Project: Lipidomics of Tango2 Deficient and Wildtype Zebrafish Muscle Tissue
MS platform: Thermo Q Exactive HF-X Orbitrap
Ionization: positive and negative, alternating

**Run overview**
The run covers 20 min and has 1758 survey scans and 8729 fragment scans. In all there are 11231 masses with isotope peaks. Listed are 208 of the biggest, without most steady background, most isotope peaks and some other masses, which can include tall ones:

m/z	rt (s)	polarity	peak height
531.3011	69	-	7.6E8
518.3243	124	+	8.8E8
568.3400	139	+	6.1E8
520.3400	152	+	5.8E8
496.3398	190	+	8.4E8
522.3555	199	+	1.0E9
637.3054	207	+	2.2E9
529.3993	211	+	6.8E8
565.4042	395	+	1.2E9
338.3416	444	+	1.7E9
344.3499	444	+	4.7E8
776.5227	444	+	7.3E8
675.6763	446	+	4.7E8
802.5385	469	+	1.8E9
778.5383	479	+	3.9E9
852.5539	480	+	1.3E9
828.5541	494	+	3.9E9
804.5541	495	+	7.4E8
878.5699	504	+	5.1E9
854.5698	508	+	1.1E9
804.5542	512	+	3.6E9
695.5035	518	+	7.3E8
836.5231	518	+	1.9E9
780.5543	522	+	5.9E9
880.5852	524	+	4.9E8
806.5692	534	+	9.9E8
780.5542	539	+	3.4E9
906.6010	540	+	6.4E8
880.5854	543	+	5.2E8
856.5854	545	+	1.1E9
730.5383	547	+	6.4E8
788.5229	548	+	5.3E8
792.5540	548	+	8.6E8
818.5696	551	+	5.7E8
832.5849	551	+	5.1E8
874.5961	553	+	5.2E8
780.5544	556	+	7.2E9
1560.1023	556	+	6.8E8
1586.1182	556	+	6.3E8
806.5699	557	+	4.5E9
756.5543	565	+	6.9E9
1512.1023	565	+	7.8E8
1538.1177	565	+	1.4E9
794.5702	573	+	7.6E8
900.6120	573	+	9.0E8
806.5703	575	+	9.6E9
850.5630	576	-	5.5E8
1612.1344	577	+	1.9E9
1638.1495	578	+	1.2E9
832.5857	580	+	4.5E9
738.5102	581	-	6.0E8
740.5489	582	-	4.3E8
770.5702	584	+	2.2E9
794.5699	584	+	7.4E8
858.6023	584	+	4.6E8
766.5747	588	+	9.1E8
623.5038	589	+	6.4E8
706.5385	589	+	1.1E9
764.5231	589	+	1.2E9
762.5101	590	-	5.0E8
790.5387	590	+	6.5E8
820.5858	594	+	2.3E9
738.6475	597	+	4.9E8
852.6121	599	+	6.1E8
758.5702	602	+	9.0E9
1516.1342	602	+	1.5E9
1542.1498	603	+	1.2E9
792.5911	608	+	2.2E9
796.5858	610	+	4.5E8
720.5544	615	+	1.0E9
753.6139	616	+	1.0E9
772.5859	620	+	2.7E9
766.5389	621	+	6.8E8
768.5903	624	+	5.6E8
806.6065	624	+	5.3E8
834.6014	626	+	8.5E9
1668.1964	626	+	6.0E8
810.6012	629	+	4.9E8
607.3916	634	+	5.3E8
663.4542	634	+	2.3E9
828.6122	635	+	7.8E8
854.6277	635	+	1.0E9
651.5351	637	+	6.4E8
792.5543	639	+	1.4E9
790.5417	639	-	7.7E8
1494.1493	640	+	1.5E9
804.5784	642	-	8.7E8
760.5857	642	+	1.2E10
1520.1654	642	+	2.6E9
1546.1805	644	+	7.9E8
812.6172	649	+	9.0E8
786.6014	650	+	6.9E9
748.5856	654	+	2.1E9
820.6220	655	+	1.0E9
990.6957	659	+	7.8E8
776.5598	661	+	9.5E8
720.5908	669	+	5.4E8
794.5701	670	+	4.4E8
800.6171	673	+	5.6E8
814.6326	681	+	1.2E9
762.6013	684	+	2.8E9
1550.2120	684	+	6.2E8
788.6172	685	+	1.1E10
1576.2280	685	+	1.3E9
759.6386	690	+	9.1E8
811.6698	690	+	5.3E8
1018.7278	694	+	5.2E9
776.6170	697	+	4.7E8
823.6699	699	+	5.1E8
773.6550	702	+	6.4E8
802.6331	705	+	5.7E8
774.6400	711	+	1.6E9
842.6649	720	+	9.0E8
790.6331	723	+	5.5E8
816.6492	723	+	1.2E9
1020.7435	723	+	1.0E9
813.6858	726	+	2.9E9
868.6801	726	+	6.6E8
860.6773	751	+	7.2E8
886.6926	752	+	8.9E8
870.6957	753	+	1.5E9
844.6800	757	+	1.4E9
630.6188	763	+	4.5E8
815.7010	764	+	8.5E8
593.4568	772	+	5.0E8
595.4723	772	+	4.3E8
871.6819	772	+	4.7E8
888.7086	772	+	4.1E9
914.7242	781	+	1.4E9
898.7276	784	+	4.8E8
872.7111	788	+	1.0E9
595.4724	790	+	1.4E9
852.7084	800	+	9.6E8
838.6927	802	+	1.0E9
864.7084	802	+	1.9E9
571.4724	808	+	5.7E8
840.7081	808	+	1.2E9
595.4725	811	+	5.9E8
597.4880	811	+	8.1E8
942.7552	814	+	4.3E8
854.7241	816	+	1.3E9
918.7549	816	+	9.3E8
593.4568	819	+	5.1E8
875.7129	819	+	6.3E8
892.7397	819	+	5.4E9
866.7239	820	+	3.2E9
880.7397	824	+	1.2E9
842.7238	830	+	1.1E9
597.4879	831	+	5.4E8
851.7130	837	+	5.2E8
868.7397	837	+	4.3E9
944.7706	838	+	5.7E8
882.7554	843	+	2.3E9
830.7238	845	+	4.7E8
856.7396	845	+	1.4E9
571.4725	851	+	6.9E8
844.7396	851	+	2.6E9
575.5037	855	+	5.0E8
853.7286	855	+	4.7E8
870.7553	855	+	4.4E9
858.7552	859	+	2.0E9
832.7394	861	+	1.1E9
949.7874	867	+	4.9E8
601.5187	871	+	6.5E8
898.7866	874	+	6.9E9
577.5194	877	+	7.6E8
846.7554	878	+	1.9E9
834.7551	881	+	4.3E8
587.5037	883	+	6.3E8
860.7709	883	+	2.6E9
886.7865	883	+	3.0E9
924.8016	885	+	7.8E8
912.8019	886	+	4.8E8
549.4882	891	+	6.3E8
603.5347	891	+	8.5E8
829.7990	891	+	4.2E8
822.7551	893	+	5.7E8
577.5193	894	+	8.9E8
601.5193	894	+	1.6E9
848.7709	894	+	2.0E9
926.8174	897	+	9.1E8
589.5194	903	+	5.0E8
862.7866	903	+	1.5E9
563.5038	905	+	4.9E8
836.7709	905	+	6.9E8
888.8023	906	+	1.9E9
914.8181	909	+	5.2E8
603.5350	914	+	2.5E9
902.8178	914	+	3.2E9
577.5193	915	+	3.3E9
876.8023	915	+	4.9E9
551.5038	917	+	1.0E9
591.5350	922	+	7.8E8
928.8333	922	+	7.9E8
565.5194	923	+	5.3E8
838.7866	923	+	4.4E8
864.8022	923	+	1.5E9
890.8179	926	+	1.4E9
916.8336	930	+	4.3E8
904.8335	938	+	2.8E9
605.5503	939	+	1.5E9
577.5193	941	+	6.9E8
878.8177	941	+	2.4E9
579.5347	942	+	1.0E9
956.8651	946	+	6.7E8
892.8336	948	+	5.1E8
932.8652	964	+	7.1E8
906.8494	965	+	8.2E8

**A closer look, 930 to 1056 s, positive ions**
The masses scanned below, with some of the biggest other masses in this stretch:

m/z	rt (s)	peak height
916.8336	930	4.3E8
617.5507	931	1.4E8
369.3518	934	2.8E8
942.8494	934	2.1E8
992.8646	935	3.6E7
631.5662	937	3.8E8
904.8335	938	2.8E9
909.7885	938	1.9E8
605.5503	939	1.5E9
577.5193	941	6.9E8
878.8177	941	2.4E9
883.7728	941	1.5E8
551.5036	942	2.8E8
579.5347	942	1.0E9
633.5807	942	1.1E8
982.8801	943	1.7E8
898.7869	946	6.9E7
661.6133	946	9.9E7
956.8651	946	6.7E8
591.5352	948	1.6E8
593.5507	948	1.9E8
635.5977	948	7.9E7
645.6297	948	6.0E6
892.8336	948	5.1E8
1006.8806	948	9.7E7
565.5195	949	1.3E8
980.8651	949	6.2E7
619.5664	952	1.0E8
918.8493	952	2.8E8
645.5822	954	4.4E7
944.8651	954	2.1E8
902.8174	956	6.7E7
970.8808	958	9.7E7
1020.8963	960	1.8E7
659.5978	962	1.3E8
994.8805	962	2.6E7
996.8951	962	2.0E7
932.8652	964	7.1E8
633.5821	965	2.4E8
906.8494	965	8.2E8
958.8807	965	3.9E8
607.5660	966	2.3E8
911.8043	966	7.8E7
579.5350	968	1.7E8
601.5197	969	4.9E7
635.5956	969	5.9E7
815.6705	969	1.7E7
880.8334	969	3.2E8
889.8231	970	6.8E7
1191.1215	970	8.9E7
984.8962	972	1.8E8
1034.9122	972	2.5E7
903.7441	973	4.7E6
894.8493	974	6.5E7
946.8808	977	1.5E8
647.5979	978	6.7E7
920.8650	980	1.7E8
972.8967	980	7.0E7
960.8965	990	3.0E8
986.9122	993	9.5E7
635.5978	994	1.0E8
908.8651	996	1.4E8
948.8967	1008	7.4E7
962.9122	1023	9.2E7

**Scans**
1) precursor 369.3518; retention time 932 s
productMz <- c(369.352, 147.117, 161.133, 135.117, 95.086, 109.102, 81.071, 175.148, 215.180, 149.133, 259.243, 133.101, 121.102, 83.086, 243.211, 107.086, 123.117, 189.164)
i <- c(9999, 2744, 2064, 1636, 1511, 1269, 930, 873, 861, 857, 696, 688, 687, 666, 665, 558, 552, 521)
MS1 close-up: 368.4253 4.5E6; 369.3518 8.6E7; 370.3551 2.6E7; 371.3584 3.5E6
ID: The ion is C27H45+. Estimated probability 1.00. Likely class: Steroids and steroid derivatives.
Peak assignments:
- m/z 369.352 C27H45+ (precursor)
- m/z 259.243 C19H31+ (loss of C8H14)
- m/z 243.211 C18H27+ (loss of C9H18)
- m/z 215.180 C16H23+ (loss of C11H22)
- m/z 189.164 C14H21+ (loss of C13H24)
- m/z 175.148 C13H19+ (loss of C14H26)
- m/z 161.133 C12H17+
- m/z 149.133 C11H17+
- m/z 147.117 C11H15+
- m/z 135.117 C10H15+
- m/z 133.101 C10H13+
- m/z 123.117 C9H15+
- m/z 121.102 C9H13+
- m/z 109.102 C8H13+
- m/z 107.086 C8H11+
- m/z 95.086 C7H11+
- m/z 83.086 C6H11+
- m/z 81.071 C6H9+

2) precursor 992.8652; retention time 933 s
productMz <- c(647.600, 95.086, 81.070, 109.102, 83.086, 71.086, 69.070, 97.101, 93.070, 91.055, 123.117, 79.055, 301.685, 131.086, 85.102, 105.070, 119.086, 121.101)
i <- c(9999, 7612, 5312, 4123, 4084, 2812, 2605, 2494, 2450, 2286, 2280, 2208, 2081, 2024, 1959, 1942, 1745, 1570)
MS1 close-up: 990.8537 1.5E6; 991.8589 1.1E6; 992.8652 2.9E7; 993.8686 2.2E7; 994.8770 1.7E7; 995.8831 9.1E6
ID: Likely formula C64H110O6 ([M+NH4]+, ion C64H114NO6+). Estimated probability 0.94.
Peak assignments:
- m/z 647.600 C42H79O4+
- m/z 131.086 C10H11+
- m/z 123.117 C9H15+
- m/z 121.101 C9H13+
- m/z 119.086 C9H11+
- m/z 109.102 C8H13+
- m/z 105.070 C8H9+
- m/z 97.101 C7H13+
- m/z 95.086 C7H11+
- m/z 93.070 C7H9+
- m/z 91.055 C7H7+
- m/z 85.102 C6H13+
- m/z 83.086 C6H11+
- m/z 81.070 C6H9+
- m/z 79.055 C6H7+
- m/z 71.086 C5H11+
- m/z 69.070 C5H9+

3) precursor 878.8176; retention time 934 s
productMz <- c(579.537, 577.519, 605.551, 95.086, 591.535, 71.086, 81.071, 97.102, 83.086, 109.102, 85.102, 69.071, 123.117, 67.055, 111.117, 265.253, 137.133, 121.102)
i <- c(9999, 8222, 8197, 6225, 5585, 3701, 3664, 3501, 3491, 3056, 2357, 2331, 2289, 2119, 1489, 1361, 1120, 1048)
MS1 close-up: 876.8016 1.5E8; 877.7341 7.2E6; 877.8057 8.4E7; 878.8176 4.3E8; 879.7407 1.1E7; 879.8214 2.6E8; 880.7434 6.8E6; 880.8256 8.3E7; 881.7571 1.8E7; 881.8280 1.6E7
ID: Level 3: TG 52:1 | C55H104O6 | [M+NH4]+.
Peak assignments:
- m/z 605.551 C39H73O4+
- m/z 579.537 C37H71O4+
- m/z 265.253 C18H33O+
- m/z 137.133 C10H17+
- m/z 123.117 C9H15+
- m/z 121.102 C9H13+
- m/z 111.117 C8H15+
- m/z 109.102 C8H13+
- m/z 97.102 C7H13+
- m/z 95.086 C7H11+
- m/z 85.102 C6H13+
- m/z 83.086 C6H11+
- m/z 81.071 C6H9+
- m/z 71.086 C5H11+
- m/z 69.071 C5H9+
- m/z 67.055 C5H7+

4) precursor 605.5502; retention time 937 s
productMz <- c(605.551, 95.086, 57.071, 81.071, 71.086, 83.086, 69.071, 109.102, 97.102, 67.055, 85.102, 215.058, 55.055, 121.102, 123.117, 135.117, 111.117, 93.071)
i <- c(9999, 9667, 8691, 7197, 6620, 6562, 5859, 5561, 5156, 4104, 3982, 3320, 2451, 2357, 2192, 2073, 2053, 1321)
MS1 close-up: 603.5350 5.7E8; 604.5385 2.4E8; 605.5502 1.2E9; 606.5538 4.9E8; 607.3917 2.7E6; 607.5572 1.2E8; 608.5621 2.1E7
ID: Comes out with scan 3, whose fragments include this mass, so it may be a piece formed before the scan. Without that clue: Likely formula C39H74O5 ([M+H-H2O]+, ion C39H73O4+). Estimated probability 0.95. Likely class: Glycerolipids.
Peak assignments:
- m/z 605.551 C39H73O4+ (precursor)
- m/z 135.117 C10H15+
- m/z 123.117 C9H15+
- m/z 121.102 C9H13+
- m/z 111.117 C8H15+
- m/z 109.102 C8H13+
- m/z 97.102 C7H13+
- m/z 95.086 C7H11+
- m/z 93.071 C7H9+
- m/z 85.102 C6H13+
- m/z 83.086 C6H11+
- m/z 81.071 C6H9+
- m/z 71.086 C5H11+
- m/z 69.071 C5H9+
- m/z 67.055 C5H7+
- m/z 57.071 C4H9+
- m/z 55.055 C4H7+

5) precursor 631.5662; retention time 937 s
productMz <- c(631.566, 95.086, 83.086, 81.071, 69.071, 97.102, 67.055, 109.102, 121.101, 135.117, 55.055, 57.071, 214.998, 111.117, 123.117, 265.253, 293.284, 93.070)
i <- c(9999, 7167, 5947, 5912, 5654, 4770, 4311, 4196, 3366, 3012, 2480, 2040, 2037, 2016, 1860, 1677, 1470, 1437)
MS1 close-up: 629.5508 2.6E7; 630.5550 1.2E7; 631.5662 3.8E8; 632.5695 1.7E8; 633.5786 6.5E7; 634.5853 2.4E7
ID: The ion is C41H75O4+. Estimated probability 0.99. Likely class: Glycerolipids.
Peak assignments:
- m/z 631.566 C41H75O4+ (precursor)
- m/z 293.284 C20H37O+
- m/z 135.117 C10H15+
- m/z 123.117 C9H15+
- m/z 121.101 C9H13+
- m/z 111.117 C8H15+
- m/z 109.102 C8H13+
- m/z 97.102 C7H13+
- m/z 95.086 C7H11+
- m/z 93.070 C7H9+
- m/z 83.086 C6H11+
- m/z 81.071 C6H9+
- m/z 69.071 C5H9+
- m/z 67.055 C5H7+
- m/z 57.071 C4H9+
- m/z 55.055 C4H7+

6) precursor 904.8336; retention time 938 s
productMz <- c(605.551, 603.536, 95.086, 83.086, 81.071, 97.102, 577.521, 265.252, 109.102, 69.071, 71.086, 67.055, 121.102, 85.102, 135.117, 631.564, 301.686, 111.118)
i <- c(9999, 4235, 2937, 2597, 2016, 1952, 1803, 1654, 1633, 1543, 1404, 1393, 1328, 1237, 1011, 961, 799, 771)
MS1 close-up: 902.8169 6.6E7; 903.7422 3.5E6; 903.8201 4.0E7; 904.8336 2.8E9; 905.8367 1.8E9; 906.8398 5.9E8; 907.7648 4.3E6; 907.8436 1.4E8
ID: Lipid: TG 54:2 (C57H106O6, [M+NH4]+).
Peak assignments:
- m/z 605.551 C39H73O4+
- m/z 603.536 C39H71O4+
- m/z 577.521 C37H69O4+
- m/z 135.117 C10H15+
- m/z 121.102 C9H13+
- m/z 111.118 C8H15+
- m/z 109.102 C8H13+
- m/z 97.102 C7H13+
- m/z 95.086 C7H11+
- m/z 85.102 C6H13+
- m/z 83.086 C6H11+
- m/z 81.071 C6H9+
- m/z 71.086 C5H11+
- m/z 69.071 C5H9+
- m/z 67.055 C5H7+

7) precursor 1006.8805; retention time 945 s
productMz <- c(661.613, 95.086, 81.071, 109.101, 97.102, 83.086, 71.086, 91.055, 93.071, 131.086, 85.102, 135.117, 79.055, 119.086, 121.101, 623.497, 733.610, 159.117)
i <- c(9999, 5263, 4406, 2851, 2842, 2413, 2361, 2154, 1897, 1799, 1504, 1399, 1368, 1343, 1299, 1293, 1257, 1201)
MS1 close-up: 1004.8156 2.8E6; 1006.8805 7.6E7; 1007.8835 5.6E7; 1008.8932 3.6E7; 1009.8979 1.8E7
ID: Ion formula probably C65H116NO6+.
Peak assignments:
- m/z 661.613 C43H81O4+
- m/z 159.117 C12H15+
- m/z 135.117 C10H15+
- m/z 131.086 C10H11+
- m/z 121.101 C9H13+
- m/z 119.086 C9H11+
- m/z 109.101 C8H13+
- m/z 97.102 C7H13+
- m/z 95.086 C7H11+
- m/z 93.071 C7H9+
- m/z 91.055 C7H7+
- m/z 85.102 C6H13+
- m/z 83.086 C6H11+
- m/z 81.071 C6H9+
- m/z 79.055 C6H7+
- m/z 71.086 C5H11+

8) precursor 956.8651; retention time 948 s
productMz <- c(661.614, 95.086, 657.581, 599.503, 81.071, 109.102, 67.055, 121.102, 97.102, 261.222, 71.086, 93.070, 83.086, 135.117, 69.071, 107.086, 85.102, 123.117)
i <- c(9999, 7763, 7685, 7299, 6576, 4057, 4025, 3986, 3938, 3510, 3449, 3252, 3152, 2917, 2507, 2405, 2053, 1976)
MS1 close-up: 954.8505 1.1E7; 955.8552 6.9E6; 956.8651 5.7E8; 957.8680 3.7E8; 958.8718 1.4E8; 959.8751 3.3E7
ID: [M+NH4]+ of TG 58:4, C61H110O6 (rule-based lipid annotation).
Peak assignments:
- m/z 661.614 C43H81O4+
- m/z 261.222 C18H29O+
- m/z 135.117 C10H15+
- m/z 123.117 C9H15+
- m/z 121.102 C9H13+
- m/z 109.102 C8H13+
- m/z 107.086 C8H11+
- m/z 97.102 C7H13+
- m/z 95.086 C7H11+
- m/z 93.070 C7H9+
- m/z 85.102 C6H13+
- m/z 83.086 C6H11+
- m/z 81.071 C6H9+
- m/z 71.086 C5H11+
- m/z 69.071 C5H9+
- m/z 67.055 C5H7+

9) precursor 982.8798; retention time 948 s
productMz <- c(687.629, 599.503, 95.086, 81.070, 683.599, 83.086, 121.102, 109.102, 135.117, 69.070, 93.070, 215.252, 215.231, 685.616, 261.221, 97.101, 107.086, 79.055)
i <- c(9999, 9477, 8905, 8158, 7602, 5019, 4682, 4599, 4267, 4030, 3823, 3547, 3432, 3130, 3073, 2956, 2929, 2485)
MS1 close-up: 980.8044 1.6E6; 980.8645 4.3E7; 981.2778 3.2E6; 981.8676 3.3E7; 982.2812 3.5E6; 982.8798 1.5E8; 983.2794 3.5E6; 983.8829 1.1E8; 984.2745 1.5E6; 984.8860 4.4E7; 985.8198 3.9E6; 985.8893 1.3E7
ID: triacylglycerol; TG 60:5; C63H112O6; [M+NH4]+. Sum composition; the individual chains are not resolved.
Peak assignments:
- m/z 685.616 C45H81O4+
- m/z 683.599 C45H79O4+
- m/z 135.117 C10H15+
- m/z 121.102 C9H13+
- m/z 109.102 C8H13+
- m/z 107.086 C8H11+
- m/z 97.101 C7H13+
- m/z 95.086 C7H11+
- m/z 93.070 C7H9+
- m/z 83.086 C6H11+
- m/z 81.070 C6H9+
- m/z 79.055 C6H7+
- m/z 69.070 C5H9+

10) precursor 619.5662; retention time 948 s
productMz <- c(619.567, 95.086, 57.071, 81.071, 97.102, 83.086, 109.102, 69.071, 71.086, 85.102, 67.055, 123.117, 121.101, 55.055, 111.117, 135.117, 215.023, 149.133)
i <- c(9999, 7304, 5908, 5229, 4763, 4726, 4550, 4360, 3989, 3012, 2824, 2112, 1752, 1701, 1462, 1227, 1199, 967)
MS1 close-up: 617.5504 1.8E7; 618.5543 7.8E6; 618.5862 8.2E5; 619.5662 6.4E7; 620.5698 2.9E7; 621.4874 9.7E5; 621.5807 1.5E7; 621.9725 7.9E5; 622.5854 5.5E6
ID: The ion is C40H75O4+. Estimated probability 0.96.
Peak assignments:
- m/z 619.567 C40H75O4+ (precursor)
- m/z 149.133 C11H17+
- m/z 135.117 C10H15+
- m/z 123.117 C9H15+
- m/z 121.101 C9H13+
- m/z 111.117 C8H15+
- m/z 109.102 C8H13+
- m/z 97.102 C7H13+
- m/z 95.086 C7H11+
- m/z 85.102 C6H13+
- m/z 83.086 C6H11+
- m/z 81.071 C6H9+
- m/z 71.086 C5H11+
- m/z 69.071 C5H9+
- m/z 67.055 C5H7+
- m/z 57.071 C4H9+
- m/z 55.055 C4H7+

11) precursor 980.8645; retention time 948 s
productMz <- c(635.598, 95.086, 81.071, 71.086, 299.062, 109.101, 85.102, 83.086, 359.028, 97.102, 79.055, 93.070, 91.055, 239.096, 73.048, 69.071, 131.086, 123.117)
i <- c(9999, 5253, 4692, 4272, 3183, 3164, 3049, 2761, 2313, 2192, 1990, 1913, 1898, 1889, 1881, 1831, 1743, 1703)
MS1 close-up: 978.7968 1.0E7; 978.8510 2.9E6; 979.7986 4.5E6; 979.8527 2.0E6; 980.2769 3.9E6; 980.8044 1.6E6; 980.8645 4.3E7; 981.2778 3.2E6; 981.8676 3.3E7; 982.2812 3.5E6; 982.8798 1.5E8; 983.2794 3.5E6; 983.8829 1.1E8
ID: Ion formula probably C63H114NO6+.
Peak assignments:
- m/z 635.598 C41H79O4+
- m/z 239.096 C15H13NO2+•
- m/z 131.086 C10H11+
- m/z 123.117 C9H15+
- m/z 109.101 C8H13+
- m/z 97.102 C7H13+
- m/z 95.086 C7H11+
- m/z 93.070 C7H9+
- m/z 91.055 C7H7+
- m/z 85.102 C6H13+
- m/z 83.086 C6H11+
- m/z 81.071 C6H9+
- m/z 79.055 C6H7+
- m/z 71.086 C5H11+
- m/z 69.071 C5H9+

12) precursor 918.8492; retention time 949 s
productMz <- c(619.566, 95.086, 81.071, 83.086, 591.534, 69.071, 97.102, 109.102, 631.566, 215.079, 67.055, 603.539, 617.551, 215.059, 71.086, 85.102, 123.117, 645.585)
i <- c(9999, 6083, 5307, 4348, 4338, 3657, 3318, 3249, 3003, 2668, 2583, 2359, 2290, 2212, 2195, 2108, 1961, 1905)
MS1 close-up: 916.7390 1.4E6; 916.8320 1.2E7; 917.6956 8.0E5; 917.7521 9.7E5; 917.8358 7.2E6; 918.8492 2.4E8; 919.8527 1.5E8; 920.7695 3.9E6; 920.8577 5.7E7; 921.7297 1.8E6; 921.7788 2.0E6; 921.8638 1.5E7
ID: The ion is C58H112NO6+. Estimated probability 1.00.
Peak assignments:
- m/z 645.585 C42H77O4+
- m/z 631.566 C41H75O4+
- m/z 619.566 C40H75O4+
- m/z 617.551 C40H73O4+
- m/z 603.539 C39H71O4+
- m/z 123.117 C9H15+
- m/z 109.102 C8H13+
- m/z 97.102 C7H13+
- m/z 95.086 C7H11+
- m/z 85.102 C6H13+
- m/z 83.086 C6H11+
- m/z 81.071 C6H9+
- m/z 71.086 C5H11+
- m/z 69.071 C5H9+
- m/z 67.055 C5H7+

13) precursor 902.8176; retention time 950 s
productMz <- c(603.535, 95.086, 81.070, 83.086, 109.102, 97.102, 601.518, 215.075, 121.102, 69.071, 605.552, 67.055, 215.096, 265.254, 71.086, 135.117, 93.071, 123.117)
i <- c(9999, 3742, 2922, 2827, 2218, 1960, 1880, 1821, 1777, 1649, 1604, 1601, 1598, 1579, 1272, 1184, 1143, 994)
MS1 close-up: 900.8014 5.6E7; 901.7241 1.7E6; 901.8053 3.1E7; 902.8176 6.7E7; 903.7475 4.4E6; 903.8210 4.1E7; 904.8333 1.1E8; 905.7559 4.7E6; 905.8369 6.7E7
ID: triacylglycerol; TG 54:3; C57H104O6; [M+NH4]+.
Peak assignments:
- m/z 605.552 C39H73O4+
- m/z 603.535 C39H71O4+
- m/z 265.254 C18H33O+
- m/z 215.096 C13H13NO2+•
- m/z 135.117 C10H15+
- m/z 123.117 C9H15+
- m/z 121.102 C9H13+
- m/z 109.102 C8H13+
- m/z 97.102 C7H13+
- m/z 95.086 C7H11+
- m/z 93.071 C7H9+
- m/z 83.086 C6H11+
- m/z 81.070 C6H9+
- m/z 71.086 C5H11+
- m/z 69.071 C5H9+
- m/z 67.055 C5H7+

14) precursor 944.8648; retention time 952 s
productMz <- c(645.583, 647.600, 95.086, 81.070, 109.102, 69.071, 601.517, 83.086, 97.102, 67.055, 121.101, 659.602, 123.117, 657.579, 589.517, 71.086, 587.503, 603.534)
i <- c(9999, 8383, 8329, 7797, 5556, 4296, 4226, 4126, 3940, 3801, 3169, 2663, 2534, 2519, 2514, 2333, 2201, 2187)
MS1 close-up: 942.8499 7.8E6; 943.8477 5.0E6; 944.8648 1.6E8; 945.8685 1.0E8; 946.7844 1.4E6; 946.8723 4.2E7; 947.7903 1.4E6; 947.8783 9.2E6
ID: Lipid: TG 57:3 (C60H110O6, [M+NH4]+).
Peak assignments:
- m/z 659.602 C43H79O4+
- m/z 647.600 C42H79O4+
- m/z 645.583 C42H77O4+
- m/z 123.117 C9H15+
- m/z 121.101 C9H13+
- m/z 109.102 C8H13+
- m/z 97.102 C7H13+
- m/z 95.086 C7H11+
- m/z 83.086 C6H11+
- m/z 81.070 C6H9+
- m/z 71.086 C5H11+
- m/z 69.071 C5H9+
- m/z 67.055 C5H7+

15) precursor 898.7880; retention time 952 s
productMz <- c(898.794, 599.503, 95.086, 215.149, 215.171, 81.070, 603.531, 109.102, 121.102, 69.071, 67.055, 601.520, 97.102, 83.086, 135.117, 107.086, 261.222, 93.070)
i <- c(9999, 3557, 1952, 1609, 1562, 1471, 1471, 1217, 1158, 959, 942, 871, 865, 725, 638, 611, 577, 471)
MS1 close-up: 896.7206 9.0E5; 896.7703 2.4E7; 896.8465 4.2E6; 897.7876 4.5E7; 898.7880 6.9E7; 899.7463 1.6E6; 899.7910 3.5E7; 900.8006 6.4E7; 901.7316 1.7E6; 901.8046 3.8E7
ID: The ion is C57H104NO6+. Estimated probability 1.00. Likely class: Glycerolipids.
Peak assignments:
- m/z 898.794 C57H104NO6+ (precursor)
- m/z 601.520 C39H69O4+
- m/z 261.222 C18H29O+
- m/z 135.117 C10H15+
- m/z 121.102 C9H13+
- m/z 109.102 C8H13+
- m/z 107.086 C8H11+
- m/z 97.102 C7H13+
- m/z 95.086 C7H11+
- m/z 93.070 C7H9+
- m/z 83.086 C6H11+
- m/z 81.070 C6H9+
- m/z 69.071 C5H9+
- m/z 67.055 C5H7+

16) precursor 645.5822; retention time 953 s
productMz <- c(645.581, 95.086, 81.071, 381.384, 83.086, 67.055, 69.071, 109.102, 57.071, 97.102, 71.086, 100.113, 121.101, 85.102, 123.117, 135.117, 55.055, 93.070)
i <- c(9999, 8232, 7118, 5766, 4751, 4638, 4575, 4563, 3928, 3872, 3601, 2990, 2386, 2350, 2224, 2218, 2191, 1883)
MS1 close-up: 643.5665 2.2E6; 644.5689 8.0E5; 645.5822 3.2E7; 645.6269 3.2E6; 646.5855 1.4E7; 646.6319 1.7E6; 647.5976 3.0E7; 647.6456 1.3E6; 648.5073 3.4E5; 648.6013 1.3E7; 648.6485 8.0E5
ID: Comes out with scan 14, whose fragments include this mass, so it may be a piece formed before the scan. Going by this scan only: Likely formula C42H78O5 ([M+H-H2O]+, ion C42H77O4+). Estimated probability 0.92.
Peak assignments:
- m/z 645.581 C42H77O4+ (precursor)
- m/z 135.117 C10H15+
- m/z 123.117 C9H15+
- m/z 121.101 C9H13+
- m/z 109.102 C8H13+
- m/z 97.102 C7H13+
- m/z 95.086 C7H11+
- m/z 93.070 C7H9+
- m/z 85.102 C6H13+
- m/z 83.086 C6H11+
- m/z 81.071 C6H9+
- m/z 71.086 C5H11+
- m/z 69.071 C5H9+
- m/z 67.055 C5H7+
- m/z 57.071 C4H9+
- m/z 55.055 C4H7+

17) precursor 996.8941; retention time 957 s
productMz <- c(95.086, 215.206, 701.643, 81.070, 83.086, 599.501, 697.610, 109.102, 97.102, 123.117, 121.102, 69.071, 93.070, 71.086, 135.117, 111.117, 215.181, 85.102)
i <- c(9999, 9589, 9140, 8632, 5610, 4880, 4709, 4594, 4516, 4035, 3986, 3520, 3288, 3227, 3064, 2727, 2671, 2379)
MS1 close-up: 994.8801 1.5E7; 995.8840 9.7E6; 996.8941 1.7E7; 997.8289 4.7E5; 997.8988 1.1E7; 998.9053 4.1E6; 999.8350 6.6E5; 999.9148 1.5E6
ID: Ion formula probably C64H118NO6+.
Peak assignments:
- m/z 215.181 C16H23+
- m/z 135.117 C10H15+
- m/z 123.117 C9H15+
- m/z 121.102 C9H13+
- m/z 111.117 C8H15+
- m/z 109.102 C8H13+
- m/z 97.102 C7H13+
- m/z 95.086 C7H11+
- m/z 93.070 C7H9+
- m/z 85.102 C6H13+
- m/z 83.086 C6H11+
- m/z 81.070 C6H9+
- m/z 71.086 C5H11+
- m/z 69.071 C5H9+

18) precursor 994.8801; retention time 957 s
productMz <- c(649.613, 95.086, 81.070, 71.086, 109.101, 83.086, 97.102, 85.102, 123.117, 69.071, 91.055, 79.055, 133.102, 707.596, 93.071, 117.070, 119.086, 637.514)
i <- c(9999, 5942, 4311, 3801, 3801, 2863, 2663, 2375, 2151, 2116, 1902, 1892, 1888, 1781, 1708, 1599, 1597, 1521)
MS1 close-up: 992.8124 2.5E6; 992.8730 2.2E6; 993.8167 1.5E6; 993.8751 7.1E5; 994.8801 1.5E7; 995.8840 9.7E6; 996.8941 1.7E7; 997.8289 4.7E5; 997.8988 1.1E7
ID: The ion is C64H116NO6+. Estimated probability 0.99.
Peak assignments:
- m/z 133.102 C10H13+
- m/z 123.117 C9H15+
- m/z 119.086 C9H11+
- m/z 117.070 C9H9+
- m/z 109.101 C8H13+
- m/z 97.102 C7H13+
- m/z 95.086 C7H11+
- m/z 93.071 C7H9+
- m/z 91.055 C7H7+
- m/z 85.102 C6H13+
- m/z 83.086 C6H11+
- m/z 81.070 C6H9+
- m/z 79.055 C6H7+
- m/z 71.086 C5H11+
- m/z 69.071 C5H9+

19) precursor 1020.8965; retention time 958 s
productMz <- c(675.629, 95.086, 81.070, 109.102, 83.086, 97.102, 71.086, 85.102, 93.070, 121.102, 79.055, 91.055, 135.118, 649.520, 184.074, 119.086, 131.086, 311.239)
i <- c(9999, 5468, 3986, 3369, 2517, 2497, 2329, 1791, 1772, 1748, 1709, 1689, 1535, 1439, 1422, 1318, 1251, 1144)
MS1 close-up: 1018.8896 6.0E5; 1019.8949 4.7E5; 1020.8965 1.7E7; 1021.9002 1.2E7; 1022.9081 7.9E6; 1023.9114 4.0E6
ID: The ion is C66H118NO6+. Estimated probability 0.97.
Peak assignments:
- m/z 649.520 C43H69O4+
- m/z 311.239 C22H31O+
- m/z 135.118 C10H15+
- m/z 131.086 C10H11+
- m/z 121.102 C9H13+
- m/z 119.086 C9H11+
- m/z 109.102 C8H13+
- m/z 97.102 C7H13+
- m/z 95.086 C7H11+
- m/z 93.070 C7H9+
- m/z 91.055 C7H7+
- m/z 85.102 C6H13+
- m/z 83.086 C6H11+
- m/z 81.070 C6H9+
- m/z 79.055 C6H7+
- m/z 71.086 C5H11+

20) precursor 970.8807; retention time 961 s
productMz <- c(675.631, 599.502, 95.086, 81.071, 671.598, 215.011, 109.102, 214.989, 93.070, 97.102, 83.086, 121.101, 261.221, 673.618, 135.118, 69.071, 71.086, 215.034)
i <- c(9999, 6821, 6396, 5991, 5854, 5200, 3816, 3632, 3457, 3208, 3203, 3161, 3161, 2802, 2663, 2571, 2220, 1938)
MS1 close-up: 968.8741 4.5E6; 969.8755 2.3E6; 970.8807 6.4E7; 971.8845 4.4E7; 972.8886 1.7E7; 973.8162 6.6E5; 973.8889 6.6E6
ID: Likely formula C62H112O6 ([M+NH4]+, ion C62H116NO6+). Estimated probability 0.97.
Peak assignments:
- m/z 675.631 C44H83O4+
- m/z 673.618 C44H81O4+
- m/z 671.598 C44H79O4+
- m/z 215.034 C12H7O4+
- m/z 135.118 C10H15+
- m/z 121.101 C9H13+
- m/z 109.102 C8H13+
- m/z 97.102 C7H13+
- m/z 95.086 C7H11+
- m/z 93.070 C7H9+
- m/z 83.086 C6H11+
- m/z 81.071 C6H9+
- m/z 71.086 C5H11+
- m/z 69.071 C5H9+

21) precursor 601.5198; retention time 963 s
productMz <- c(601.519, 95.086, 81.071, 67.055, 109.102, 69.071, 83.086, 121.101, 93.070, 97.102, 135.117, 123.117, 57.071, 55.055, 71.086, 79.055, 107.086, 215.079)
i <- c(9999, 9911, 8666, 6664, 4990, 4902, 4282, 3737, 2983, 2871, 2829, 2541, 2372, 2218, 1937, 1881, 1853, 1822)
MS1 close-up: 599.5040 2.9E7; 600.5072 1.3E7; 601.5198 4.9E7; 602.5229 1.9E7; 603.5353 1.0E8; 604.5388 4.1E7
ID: Likely formula C39H70O5 ([M+H-H2O]+, ion C39H69O4+). Estimated probability 0.90.
Peak assignments:
- m/z 601.519 C39H69O4+ (precursor)
- m/z 135.117 C10H15+
- m/z 123.117 C9H15+
- m/z 121.101 C9H13+
- m/z 109.102 C8H13+
- m/z 107.086 C8H11+
- m/z 97.102 C7H13+
- m/z 95.086 C7H11+
- m/z 93.070 C7H9+
- m/z 83.086 C6H11+
- m/z 81.071 C6H9+
- m/z 79.055 C6H7+
- m/z 71.086 C5H11+
- m/z 69.071 C5H9+
- m/z 67.055 C5H7+
- m/z 57.071 C4H9+
- m/z 55.055 C4H7+

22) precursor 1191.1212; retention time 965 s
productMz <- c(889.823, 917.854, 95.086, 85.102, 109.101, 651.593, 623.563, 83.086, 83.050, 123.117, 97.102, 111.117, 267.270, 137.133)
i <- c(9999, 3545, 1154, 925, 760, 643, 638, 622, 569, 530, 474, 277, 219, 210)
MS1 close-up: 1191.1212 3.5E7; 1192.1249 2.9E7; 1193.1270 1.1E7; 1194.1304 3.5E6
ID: Ion formula probably C75H148NO8+. Estimated probability 0.66.
Ranked candidates for C75H144O8 [M+NH4]+:
- CCCCCCCCCCCCCCCCCC(=O)OCC(COC(=O)CCCCCCCCCCCCCCC)(COC(=O)CCCCCCCCCCCCCCCCC)COC(=O)CCCCCCCCCCCCCCCCC, p=0.24
- CCCCCCCCCCCCCCCCCC(=O)OCC(COC(=O)CCCCCCCCCCCCCCCC)OC(=O)CCCCCCCCCC(CCCCCCC)C(CCCCCCCCC)CCCCCCCC(=O)OC, p=0.10
- none of these, p=0.66
Peak assignments:
- m/z 917.854 C59H113O6+
- m/z 889.823 C57H109O6+
- m/z 123.117 C9H15+
- m/z 109.101 C8H13+
- m/z 97.102 C7H13+
- m/z 95.086 C7H11+
- m/z 85.102 C6H13+
- m/z 83.086 C6H11+
- m/z 83.050 C5H7O+

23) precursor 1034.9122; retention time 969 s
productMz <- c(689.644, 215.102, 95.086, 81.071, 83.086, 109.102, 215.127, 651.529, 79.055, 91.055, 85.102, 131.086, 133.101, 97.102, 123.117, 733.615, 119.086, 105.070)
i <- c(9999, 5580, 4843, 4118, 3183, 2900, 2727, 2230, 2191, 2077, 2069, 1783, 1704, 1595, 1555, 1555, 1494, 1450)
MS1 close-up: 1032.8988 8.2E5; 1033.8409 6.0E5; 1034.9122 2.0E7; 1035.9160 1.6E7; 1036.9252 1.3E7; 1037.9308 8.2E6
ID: The ion is C67H120NO6+. Estimated probability 0.98.
Peak assignments:
- m/z 733.615 C49H81O4+
- m/z 133.101 C10H13+
- m/z 131.086 C10H11+
- m/z 123.117 C9H15+
- m/z 119.086 C9H11+
- m/z 109.102 C8H13+
- m/z 105.070 C8H9+
- m/z 97.102 C7H13+
- m/z 95.086 C7H11+
- m/z 91.055 C7H7+
- m/z 85.102 C6H13+
- m/z 83.086 C6H11+
- m/z 81.071 C6H9+
- m/z 79.055 C6H7+

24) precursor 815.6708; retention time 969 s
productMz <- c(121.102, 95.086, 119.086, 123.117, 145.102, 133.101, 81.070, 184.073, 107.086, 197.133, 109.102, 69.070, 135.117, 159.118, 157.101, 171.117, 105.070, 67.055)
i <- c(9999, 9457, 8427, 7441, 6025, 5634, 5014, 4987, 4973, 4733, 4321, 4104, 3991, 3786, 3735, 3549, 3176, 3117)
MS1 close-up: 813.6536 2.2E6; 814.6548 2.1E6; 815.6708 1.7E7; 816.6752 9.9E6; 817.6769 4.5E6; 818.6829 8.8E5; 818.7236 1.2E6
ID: Small ions: 159.118 C12H15+, 157.101 C12H13+, 145.102 C11H13+, 135.117 C10H15+, 133.101 C10H13+, 123.117 C9H15+, 121.102 C9H13+, 119.086 C9H11+, 109.102 C8H13+, 107.086 C8H11+, 105.070 C8H9+, 95.086 C7H11+, 81.070 C6H9+, 69.070 C5H9+, 67.055 C5H7+.

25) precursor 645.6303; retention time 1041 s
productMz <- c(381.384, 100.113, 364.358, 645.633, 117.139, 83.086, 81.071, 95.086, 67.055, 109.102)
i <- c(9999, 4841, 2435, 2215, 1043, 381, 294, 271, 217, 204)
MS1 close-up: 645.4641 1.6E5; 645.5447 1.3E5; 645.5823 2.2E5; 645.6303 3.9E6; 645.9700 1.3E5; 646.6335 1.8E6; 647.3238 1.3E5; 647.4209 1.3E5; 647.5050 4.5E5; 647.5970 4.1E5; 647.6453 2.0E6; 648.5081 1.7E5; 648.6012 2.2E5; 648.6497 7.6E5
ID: Tentatively N-[6-[[(Z)-octadec-9-enoyl]amino]hexyl]octadec-9-enamide, CCCCCCCCC=CCCCCCCCC(=O)NCCCCCCNC(=O)CCCCCCCC=CCCCCCCCC or a related isomer (C42H80N2O2, [M+H]+). Estimated probability 0.53.
Ranked candidates for C42H80N2O2 [M+H]+:
- N-[6-[[(Z)-octadec-9-enoyl]amino]hexyl]octadec-9-enamide, CCCCCCCCC=CCCCCCCCC(=O)NCCCCCCNC(=O)CCCCCCCC=CCCCCCCCC, p=0.44
- none of these, p=0.56
Peak assignments:
- m/z 645.633 C42H81N2O2+ (precursor)
- m/z 381.384 C24H49N2O+
- m/z 364.358 C24H46NO+
- m/z 117.139 C6H17N2+
- m/z 100.113 C6H14N+

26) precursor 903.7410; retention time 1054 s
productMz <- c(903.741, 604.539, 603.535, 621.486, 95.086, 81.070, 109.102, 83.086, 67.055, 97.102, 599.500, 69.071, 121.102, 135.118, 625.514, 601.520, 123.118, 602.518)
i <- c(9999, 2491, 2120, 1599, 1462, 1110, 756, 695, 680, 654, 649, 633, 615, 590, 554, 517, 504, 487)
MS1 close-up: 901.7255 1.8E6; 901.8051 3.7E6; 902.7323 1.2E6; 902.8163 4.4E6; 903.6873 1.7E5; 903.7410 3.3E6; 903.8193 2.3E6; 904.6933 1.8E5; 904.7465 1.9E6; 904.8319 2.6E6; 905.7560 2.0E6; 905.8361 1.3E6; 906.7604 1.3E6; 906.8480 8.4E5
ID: Ion formula probably C57H100NaO6+. Estimated probability 0.75.
Peak assignments:
- m/z 903.741 C57H100NaO6+ (precursor)
- m/z 621.486 C39H66NaO4+
- m/z 603.535 C37H72NaO4+
- m/z 135.118 C10H15+
- m/z 123.118 C9H15+
- m/z 121.102 C9H13+
- m/z 109.102 C8H13+
- m/z 97.102 C7H13+
- m/z 95.086 C7H11+
- m/z 83.086 C6H11+
- m/z 81.070 C6H9+
- m/z 69.071 C5H9+
- m/z 67.055 C5H7+

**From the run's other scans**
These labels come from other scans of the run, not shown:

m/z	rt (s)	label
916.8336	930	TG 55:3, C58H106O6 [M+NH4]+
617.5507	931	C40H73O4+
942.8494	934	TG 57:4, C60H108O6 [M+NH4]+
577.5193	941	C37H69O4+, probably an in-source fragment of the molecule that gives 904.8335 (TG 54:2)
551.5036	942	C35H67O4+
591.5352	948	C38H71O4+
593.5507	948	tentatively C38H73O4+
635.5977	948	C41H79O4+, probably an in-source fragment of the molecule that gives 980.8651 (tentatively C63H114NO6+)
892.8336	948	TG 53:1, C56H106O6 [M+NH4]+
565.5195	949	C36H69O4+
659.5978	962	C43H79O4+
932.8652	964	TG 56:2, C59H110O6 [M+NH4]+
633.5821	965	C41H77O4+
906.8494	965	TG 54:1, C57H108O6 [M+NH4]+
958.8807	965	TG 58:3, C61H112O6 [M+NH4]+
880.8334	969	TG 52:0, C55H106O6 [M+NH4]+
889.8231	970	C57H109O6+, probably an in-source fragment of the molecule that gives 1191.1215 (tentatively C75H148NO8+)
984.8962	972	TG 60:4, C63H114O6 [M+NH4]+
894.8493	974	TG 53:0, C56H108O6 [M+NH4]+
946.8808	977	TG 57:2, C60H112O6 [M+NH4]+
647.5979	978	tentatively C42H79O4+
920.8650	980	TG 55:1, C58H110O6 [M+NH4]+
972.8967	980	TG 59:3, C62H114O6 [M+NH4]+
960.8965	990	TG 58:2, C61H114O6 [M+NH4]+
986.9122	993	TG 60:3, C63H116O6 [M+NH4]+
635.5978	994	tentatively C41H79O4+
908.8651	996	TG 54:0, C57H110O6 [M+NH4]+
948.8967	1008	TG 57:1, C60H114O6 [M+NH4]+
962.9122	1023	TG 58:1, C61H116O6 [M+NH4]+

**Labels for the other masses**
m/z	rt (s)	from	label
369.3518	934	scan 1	C27H45+
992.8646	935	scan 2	probably C64H110O6 [M+NH4]+
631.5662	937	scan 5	C41H75O4+
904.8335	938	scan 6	TG 54:2, C57H106O6 [M+NH4]+
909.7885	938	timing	probably [M+Na]+ of the molecule that gives 904.8335 (TG 54:2)
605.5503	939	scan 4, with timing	C39H73O4+, probably an in-source fragment of the molecule that gives 904.8335 (TG 54:2)
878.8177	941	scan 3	TG 52:1, C55H104O6 [M+NH4]+
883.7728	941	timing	probably [M+Na]+ of the molecule that gives 878.8177 (TG 52:1)
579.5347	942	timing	probably an in-source fragment of the molecule that gives 878.8177 (TG 52:1)
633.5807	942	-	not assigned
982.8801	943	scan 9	TG 60:5, C63H112O6 [M+NH4]+
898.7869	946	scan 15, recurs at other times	C57H104NO6+ (perhaps background, or a peak's tail)
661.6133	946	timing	probably an in-source fragment of the molecule that gives 956.8651 (TG 58:4)
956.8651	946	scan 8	TG 58:4, C61H110O6 [M+NH4]+
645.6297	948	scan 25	tentatively N-[6-[[(Z)-octadec-9-enoyl]amino]hexyl]octadec-9-enamide or an isomer, C42H80N2O2 [M+H]+, usually a lab contaminant
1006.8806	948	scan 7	tentatively C65H116NO6+
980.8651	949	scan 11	tentatively C63H114NO6+
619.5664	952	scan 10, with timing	C40H75O4+, probably an in-source fragment of the molecule that gives 918.8493 (C58H112NO6+)
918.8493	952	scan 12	C58H112NO6+
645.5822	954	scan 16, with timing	C42H77O4+, probably an in-source fragment of the molecule that gives 944.8651 (TG 57:3)
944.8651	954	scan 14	TG 57:3, C60H110O6 [M+NH4]+
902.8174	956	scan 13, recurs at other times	TG 54:3, C57H104O6 [M+NH4]+ (perhaps background, or a peak's tail)
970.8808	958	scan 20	probably C62H112O6 [M+NH4]+
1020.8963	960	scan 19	C66H118NO6+
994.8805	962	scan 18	C64H116NO6+
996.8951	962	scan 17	tentatively C64H118NO6+
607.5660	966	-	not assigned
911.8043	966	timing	probably [M+Na]+ of the molecule that gives 906.8494 (TG 54:1)
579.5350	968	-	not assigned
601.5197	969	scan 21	probably C39H70O5 [M+H-H2O]+
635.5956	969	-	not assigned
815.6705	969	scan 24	not assigned
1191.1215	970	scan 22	tentatively C75H148NO8+
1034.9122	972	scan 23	C67H120NO6+
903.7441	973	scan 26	tentatively C57H100NaO6+

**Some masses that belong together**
- At 938 s, 4 masses probably come from one molecule, TG 54:2 (C57H106O6): 904.8335 [M+NH4]+, 909.7885 [M+Na]+, 577.5193 fragment and 605.5503 fragment.
- At 941 s, 3 masses probably come from one molecule, TG 52:1 (C55H104O6): 878.8177 [M+NH4]+, 883.7728 [M+Na]+ and 579.5347 fragment.
- At 946 s, 2 masses probably come from one molecule, TG 58:4 (C61H110O6): 956.8651 [M+NH4]+ and 661.6133 fragment.
- At 954 s, 2 masses probably come from one molecule, TG 57:3 (C60H110O6): 944.8651 [M+NH4]+ and 645.5822 fragment.
- At 965 s, 2 masses probably come from one molecule, TG 54:1 (C57H108O6): 906.8494 [M+NH4]+ and 911.8043 [M+Na]+.